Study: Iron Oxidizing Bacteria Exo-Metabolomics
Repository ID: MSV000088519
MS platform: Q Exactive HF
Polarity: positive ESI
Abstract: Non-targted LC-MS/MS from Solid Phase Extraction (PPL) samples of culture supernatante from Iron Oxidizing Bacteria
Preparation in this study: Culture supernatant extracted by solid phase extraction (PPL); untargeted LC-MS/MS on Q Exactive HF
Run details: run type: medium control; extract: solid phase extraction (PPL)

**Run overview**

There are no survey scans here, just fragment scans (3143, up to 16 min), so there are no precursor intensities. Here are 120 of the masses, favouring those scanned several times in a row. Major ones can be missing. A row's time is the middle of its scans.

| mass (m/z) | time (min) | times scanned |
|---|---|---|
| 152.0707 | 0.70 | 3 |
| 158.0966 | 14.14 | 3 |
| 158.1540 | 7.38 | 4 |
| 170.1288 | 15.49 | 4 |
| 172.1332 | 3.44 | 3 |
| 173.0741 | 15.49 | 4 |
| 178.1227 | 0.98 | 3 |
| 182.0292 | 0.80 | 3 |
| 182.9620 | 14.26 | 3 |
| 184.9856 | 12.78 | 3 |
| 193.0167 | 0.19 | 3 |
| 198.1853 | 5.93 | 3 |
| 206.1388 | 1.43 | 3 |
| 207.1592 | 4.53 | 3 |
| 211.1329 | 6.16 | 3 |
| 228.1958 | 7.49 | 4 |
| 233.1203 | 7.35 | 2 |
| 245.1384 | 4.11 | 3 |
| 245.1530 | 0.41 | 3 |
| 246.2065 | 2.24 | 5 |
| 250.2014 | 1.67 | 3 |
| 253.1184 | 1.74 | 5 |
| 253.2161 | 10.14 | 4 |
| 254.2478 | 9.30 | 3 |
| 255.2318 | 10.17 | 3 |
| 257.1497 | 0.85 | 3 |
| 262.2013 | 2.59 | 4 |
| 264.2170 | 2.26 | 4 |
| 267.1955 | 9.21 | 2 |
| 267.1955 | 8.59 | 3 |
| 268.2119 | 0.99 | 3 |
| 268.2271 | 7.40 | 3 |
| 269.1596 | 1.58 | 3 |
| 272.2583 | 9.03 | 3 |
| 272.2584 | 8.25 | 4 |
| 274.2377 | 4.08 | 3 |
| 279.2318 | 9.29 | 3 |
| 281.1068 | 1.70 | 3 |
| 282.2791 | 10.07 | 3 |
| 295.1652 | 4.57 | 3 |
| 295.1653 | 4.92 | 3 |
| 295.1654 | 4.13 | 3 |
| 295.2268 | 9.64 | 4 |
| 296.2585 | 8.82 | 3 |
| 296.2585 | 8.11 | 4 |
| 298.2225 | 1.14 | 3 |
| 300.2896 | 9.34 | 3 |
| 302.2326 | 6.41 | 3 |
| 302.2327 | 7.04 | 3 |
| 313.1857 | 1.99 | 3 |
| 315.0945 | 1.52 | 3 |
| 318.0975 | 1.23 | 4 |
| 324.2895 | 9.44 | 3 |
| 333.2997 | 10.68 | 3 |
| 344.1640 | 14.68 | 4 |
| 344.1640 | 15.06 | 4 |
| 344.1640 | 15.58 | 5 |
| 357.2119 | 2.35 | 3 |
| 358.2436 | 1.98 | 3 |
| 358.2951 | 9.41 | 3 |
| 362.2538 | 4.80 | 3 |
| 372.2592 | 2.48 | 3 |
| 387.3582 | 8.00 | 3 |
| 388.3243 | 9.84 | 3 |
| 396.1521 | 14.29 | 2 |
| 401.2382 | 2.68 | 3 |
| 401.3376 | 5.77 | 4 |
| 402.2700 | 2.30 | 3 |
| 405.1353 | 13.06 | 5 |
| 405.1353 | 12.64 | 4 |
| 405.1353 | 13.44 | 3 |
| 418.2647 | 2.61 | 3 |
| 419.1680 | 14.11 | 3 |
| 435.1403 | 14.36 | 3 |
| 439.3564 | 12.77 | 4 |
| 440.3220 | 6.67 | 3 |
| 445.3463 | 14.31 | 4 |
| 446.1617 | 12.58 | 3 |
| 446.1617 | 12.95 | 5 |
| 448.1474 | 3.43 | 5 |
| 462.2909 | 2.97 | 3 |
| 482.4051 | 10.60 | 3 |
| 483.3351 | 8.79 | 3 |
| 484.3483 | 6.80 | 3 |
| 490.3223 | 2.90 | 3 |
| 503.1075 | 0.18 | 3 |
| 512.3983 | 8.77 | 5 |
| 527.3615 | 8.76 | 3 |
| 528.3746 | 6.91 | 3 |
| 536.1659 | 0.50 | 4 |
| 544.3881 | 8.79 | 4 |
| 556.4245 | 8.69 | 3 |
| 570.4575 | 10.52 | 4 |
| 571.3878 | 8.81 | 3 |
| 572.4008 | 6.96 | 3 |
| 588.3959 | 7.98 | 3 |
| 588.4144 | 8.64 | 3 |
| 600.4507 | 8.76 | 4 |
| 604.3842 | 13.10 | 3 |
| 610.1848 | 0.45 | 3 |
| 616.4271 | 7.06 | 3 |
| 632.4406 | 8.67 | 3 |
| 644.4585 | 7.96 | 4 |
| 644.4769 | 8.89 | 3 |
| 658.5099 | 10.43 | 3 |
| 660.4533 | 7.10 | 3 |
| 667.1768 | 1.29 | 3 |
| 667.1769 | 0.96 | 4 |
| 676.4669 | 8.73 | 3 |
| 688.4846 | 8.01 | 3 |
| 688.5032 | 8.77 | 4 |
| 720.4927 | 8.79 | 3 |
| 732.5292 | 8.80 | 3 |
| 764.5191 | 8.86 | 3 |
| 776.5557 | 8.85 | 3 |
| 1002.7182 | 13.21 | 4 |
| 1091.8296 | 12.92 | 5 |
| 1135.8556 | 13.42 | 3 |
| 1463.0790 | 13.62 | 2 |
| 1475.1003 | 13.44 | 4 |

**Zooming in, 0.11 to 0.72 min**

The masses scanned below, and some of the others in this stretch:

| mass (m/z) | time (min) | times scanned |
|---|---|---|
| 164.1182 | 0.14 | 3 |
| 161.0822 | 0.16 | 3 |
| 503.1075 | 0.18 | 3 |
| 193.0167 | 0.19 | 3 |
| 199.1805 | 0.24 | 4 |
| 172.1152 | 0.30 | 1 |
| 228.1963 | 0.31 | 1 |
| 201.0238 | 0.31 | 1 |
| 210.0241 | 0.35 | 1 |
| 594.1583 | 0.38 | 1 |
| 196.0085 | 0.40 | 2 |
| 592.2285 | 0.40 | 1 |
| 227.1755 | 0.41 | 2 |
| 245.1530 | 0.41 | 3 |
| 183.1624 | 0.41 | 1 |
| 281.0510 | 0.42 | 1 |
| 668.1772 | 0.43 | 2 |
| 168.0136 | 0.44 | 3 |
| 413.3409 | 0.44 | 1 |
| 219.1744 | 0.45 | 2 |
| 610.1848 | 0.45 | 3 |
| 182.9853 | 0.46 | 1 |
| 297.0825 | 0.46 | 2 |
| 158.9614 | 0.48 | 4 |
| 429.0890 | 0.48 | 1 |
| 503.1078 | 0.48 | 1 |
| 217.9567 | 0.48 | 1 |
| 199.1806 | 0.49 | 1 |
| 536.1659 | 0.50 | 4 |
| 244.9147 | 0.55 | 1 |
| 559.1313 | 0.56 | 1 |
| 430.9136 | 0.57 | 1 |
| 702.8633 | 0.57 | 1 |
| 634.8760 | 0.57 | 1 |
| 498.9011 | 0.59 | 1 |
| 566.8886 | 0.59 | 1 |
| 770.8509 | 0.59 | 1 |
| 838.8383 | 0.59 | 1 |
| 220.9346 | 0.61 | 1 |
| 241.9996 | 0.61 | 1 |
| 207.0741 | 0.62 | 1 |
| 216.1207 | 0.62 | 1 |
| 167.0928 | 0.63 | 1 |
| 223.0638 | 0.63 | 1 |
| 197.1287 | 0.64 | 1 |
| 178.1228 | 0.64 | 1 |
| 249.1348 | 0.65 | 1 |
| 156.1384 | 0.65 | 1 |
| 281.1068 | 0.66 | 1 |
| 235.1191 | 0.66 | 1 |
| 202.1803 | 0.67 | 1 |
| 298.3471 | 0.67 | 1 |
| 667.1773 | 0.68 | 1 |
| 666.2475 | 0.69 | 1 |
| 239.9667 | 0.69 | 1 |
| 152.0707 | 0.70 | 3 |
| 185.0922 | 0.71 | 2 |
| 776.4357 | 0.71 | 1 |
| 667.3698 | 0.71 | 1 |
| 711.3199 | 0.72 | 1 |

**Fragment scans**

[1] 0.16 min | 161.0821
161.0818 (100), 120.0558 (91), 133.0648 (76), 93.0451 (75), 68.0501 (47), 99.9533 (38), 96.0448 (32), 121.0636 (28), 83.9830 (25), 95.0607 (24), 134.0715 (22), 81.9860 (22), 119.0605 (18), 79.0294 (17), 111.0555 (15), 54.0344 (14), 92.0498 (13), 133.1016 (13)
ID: Ion formula C8H9N4+; adduct and structure open.

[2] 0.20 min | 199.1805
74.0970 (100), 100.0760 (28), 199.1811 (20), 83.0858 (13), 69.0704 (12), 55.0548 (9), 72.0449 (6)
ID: Ion C11H23N2O+, likely [M+H]+ of C11H22N2O; structure open.
Structure candidates for C11H22N2O [M+H]+, most likely first:
- 3-cyclohexyl-1,1-diethylurea, CCN(CC)C(=O)NC1CCCCC1, p=0.20
- other, p=0.80

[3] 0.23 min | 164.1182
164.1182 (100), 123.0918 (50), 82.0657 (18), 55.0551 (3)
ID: Ion formula C9H14N3+; adduct and structure open.

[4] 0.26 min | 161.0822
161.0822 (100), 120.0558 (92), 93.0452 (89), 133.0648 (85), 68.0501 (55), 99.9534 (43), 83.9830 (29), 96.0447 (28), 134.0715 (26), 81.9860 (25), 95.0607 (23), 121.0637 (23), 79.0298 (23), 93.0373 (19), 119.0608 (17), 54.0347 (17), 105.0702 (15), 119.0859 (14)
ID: Ion formula C8H9N4+; adduct and structure open.

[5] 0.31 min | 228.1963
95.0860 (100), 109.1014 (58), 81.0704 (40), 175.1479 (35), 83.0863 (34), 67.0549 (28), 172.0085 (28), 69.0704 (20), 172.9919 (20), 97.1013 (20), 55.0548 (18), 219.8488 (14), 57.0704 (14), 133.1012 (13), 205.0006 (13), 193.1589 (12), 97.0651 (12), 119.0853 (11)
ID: Ion formula C13H26NO2+; adduct and structure open.

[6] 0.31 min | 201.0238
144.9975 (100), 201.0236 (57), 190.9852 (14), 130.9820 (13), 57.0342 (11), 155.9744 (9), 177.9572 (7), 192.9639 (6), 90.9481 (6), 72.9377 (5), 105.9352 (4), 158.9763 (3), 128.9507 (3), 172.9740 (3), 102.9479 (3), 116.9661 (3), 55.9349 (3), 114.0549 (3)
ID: Likely inorganic or metal-containing ion.

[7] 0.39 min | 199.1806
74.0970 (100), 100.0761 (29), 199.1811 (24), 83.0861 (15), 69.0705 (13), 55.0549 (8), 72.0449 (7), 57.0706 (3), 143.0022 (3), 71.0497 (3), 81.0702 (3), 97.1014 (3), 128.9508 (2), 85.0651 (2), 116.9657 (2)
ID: Ion formula C11H23N2O+; adduct and structure open. Likely class: Organic carbonic acids and derivatives. May be an in-source fragment.

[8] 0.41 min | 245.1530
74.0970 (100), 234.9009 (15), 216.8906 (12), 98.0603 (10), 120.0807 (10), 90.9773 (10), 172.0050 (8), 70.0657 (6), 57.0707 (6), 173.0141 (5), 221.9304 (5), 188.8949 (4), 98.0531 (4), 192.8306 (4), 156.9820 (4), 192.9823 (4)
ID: Fragments with one fitting formula: 74.0970 C4H12N+, 70.0657 C4H8N+.

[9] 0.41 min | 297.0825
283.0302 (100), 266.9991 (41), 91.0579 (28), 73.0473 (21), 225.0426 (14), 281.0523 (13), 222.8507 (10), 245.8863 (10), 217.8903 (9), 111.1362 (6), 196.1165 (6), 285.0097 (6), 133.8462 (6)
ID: Probably not a sample metabolite as such: iron adduct ion, FeC10H25O4S+.

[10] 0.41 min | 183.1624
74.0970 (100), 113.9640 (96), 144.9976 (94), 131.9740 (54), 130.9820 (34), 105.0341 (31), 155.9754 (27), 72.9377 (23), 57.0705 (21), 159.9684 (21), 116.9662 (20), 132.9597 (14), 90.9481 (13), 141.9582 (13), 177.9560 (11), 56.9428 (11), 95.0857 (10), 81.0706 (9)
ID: Fragments with one fitting formula: 74.0970 C4H12N+.

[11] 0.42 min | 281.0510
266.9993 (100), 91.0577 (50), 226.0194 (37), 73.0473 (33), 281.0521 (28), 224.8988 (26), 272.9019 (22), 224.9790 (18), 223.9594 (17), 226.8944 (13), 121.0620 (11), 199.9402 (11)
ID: Likely siloxane background ion. A better scan would help confirm this.

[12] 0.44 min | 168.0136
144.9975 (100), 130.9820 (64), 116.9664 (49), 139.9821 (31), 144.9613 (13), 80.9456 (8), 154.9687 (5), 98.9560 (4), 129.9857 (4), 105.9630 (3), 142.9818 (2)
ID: Likely inorganic or metal-containing ion.

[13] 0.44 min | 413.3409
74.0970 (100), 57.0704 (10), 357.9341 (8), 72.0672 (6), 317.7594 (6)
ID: Fragments with one fitting formula: 74.0970 C4H12N+, 57.0704 C4H9+.

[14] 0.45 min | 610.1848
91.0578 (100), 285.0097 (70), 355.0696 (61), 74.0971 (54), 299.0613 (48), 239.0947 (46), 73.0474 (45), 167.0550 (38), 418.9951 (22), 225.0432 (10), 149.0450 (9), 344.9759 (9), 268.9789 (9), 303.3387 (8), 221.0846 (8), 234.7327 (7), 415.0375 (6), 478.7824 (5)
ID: Likely siloxane background ion.

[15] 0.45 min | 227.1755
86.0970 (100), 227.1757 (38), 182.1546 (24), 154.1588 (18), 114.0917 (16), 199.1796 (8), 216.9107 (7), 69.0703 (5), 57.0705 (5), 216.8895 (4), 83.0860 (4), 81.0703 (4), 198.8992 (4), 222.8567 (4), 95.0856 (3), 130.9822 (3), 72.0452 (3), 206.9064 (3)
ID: Mass differences fit CH3NO to 182.1546. Tentatively Cyclo(L-leucyl-leucyl), CC(C)CC1NC(=O)C(CC(C)C)NC1=O or a related isomer (C12H22N2O2, [M+H]+).
Structure candidates for C12H22N2O2 [M+H]+, most likely first:
- Cyclo(L-leucyl-leucyl), CC(C)CC1NC(=O)C(CC(C)C)NC1=O, p=0.37
- Cyclo-(Leu-Ile), CCC(C)C1N=C(O)C(CC(C)C)N=C1O, p=0.04
- other, p=0.59

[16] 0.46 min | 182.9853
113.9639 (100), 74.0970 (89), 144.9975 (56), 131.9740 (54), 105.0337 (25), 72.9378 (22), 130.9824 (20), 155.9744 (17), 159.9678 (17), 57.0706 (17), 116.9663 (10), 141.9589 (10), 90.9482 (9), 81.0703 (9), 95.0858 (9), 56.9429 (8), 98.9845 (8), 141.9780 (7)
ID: Likely inorganic or metal-containing ion.

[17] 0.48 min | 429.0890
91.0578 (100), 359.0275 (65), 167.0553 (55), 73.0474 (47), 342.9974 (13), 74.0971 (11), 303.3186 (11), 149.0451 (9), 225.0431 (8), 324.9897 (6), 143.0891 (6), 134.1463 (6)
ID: Likely siloxane background ion.

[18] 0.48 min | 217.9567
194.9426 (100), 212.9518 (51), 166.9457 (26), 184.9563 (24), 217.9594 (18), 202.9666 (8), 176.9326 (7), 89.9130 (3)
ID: Likely inorganic or metal-containing ion.

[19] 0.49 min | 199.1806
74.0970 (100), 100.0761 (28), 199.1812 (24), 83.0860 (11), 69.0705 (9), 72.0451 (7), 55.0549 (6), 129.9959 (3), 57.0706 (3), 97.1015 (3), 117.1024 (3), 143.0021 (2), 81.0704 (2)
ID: Ion formula C11H23N2O+; adduct and structure open. May be an in-source fragment.

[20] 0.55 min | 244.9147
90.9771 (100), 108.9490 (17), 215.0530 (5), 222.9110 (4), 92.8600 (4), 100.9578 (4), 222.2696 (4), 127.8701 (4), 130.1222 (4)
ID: Likely inorganic or metal-containing ion.

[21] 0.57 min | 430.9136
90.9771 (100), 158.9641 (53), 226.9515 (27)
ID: Likely salt cluster ion.

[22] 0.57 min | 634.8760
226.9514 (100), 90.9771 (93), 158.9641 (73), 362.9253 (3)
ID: Likely salt cluster ion.

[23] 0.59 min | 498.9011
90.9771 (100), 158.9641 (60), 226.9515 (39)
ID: Likely salt cluster ion.

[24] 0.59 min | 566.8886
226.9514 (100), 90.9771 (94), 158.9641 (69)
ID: Likely salt cluster ion.

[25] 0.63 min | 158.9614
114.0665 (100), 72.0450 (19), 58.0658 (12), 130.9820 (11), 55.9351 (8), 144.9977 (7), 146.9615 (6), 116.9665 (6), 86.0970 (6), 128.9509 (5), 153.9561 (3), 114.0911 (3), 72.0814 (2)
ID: Likely salt cluster ion. A better scan would help confirm this.

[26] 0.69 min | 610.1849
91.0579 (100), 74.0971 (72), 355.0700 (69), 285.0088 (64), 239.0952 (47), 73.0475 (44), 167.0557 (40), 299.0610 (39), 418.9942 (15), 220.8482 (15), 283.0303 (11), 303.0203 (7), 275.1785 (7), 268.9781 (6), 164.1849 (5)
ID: Likely siloxane background ion.

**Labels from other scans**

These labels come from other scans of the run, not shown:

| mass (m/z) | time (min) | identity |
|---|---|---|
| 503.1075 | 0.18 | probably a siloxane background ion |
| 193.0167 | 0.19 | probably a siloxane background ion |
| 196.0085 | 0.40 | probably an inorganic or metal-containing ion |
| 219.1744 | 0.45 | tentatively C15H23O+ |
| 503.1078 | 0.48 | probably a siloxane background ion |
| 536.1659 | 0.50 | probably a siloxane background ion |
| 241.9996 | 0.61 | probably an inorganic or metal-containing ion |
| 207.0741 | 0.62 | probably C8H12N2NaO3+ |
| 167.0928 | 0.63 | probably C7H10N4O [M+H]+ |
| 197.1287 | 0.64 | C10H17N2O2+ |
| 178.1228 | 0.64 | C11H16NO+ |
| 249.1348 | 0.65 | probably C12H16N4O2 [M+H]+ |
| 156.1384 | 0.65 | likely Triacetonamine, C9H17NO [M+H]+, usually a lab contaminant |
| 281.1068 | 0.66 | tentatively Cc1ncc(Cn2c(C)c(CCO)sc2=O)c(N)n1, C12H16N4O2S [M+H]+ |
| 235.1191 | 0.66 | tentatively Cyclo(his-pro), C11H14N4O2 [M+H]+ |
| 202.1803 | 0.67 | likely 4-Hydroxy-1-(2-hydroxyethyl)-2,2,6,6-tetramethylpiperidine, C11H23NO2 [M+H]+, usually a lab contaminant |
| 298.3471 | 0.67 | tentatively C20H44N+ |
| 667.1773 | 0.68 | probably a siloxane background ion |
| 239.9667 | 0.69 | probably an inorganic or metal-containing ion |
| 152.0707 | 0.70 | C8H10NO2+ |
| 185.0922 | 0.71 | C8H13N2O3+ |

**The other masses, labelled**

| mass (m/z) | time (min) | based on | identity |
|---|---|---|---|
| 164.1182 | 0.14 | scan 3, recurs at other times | C9H14N3+ (perhaps background, or a peak's tail) |
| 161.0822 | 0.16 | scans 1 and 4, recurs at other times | C8H9N4+ (perhaps background, or a peak's tail) |
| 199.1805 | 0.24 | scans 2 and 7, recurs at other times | probably C11H22N2O [M+H]+ (perhaps background, or a peak's tail) |
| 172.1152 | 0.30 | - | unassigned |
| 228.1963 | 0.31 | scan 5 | C13H26NO2+ |
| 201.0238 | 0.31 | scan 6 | probably an inorganic or metal-containing ion |
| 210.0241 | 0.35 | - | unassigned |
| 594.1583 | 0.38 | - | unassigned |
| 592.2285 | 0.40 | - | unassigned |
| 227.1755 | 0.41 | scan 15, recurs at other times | tentatively Cyclo(L-leucyl-leucyl) or an isomer, C12H22N2O2 [M+H]+ (perhaps background, or a peak's tail) |
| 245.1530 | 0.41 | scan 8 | unassigned |
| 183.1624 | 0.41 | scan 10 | unassigned |
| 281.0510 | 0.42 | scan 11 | probably a siloxane background ion |
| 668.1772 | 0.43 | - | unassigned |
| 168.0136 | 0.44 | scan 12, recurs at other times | probably an inorganic or metal-containing ion (perhaps background, or a peak's tail) |
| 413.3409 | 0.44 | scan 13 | unassigned |
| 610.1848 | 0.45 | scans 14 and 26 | probably a siloxane background ion |
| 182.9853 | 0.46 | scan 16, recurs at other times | probably an inorganic or metal-containing ion (perhaps background, or a peak's tail) |
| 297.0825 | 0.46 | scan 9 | probably an iron adduct ion |
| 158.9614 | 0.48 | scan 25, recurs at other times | probably a salt cluster ion (perhaps background, or a peak's tail) |
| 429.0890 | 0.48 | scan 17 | probably a siloxane background ion |
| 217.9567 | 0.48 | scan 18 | probably an inorganic or metal-containing ion |
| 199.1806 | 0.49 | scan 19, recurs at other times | C11H23N2O+ (perhaps background, or a peak's tail) |
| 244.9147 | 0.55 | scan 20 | probably an inorganic or metal-containing ion |
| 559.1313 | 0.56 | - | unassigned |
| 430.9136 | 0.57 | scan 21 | probably a salt cluster ion |
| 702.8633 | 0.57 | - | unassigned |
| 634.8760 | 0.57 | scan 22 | probably a salt cluster ion |
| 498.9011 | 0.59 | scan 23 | probably a salt cluster ion |
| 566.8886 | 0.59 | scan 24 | probably a salt cluster ion |
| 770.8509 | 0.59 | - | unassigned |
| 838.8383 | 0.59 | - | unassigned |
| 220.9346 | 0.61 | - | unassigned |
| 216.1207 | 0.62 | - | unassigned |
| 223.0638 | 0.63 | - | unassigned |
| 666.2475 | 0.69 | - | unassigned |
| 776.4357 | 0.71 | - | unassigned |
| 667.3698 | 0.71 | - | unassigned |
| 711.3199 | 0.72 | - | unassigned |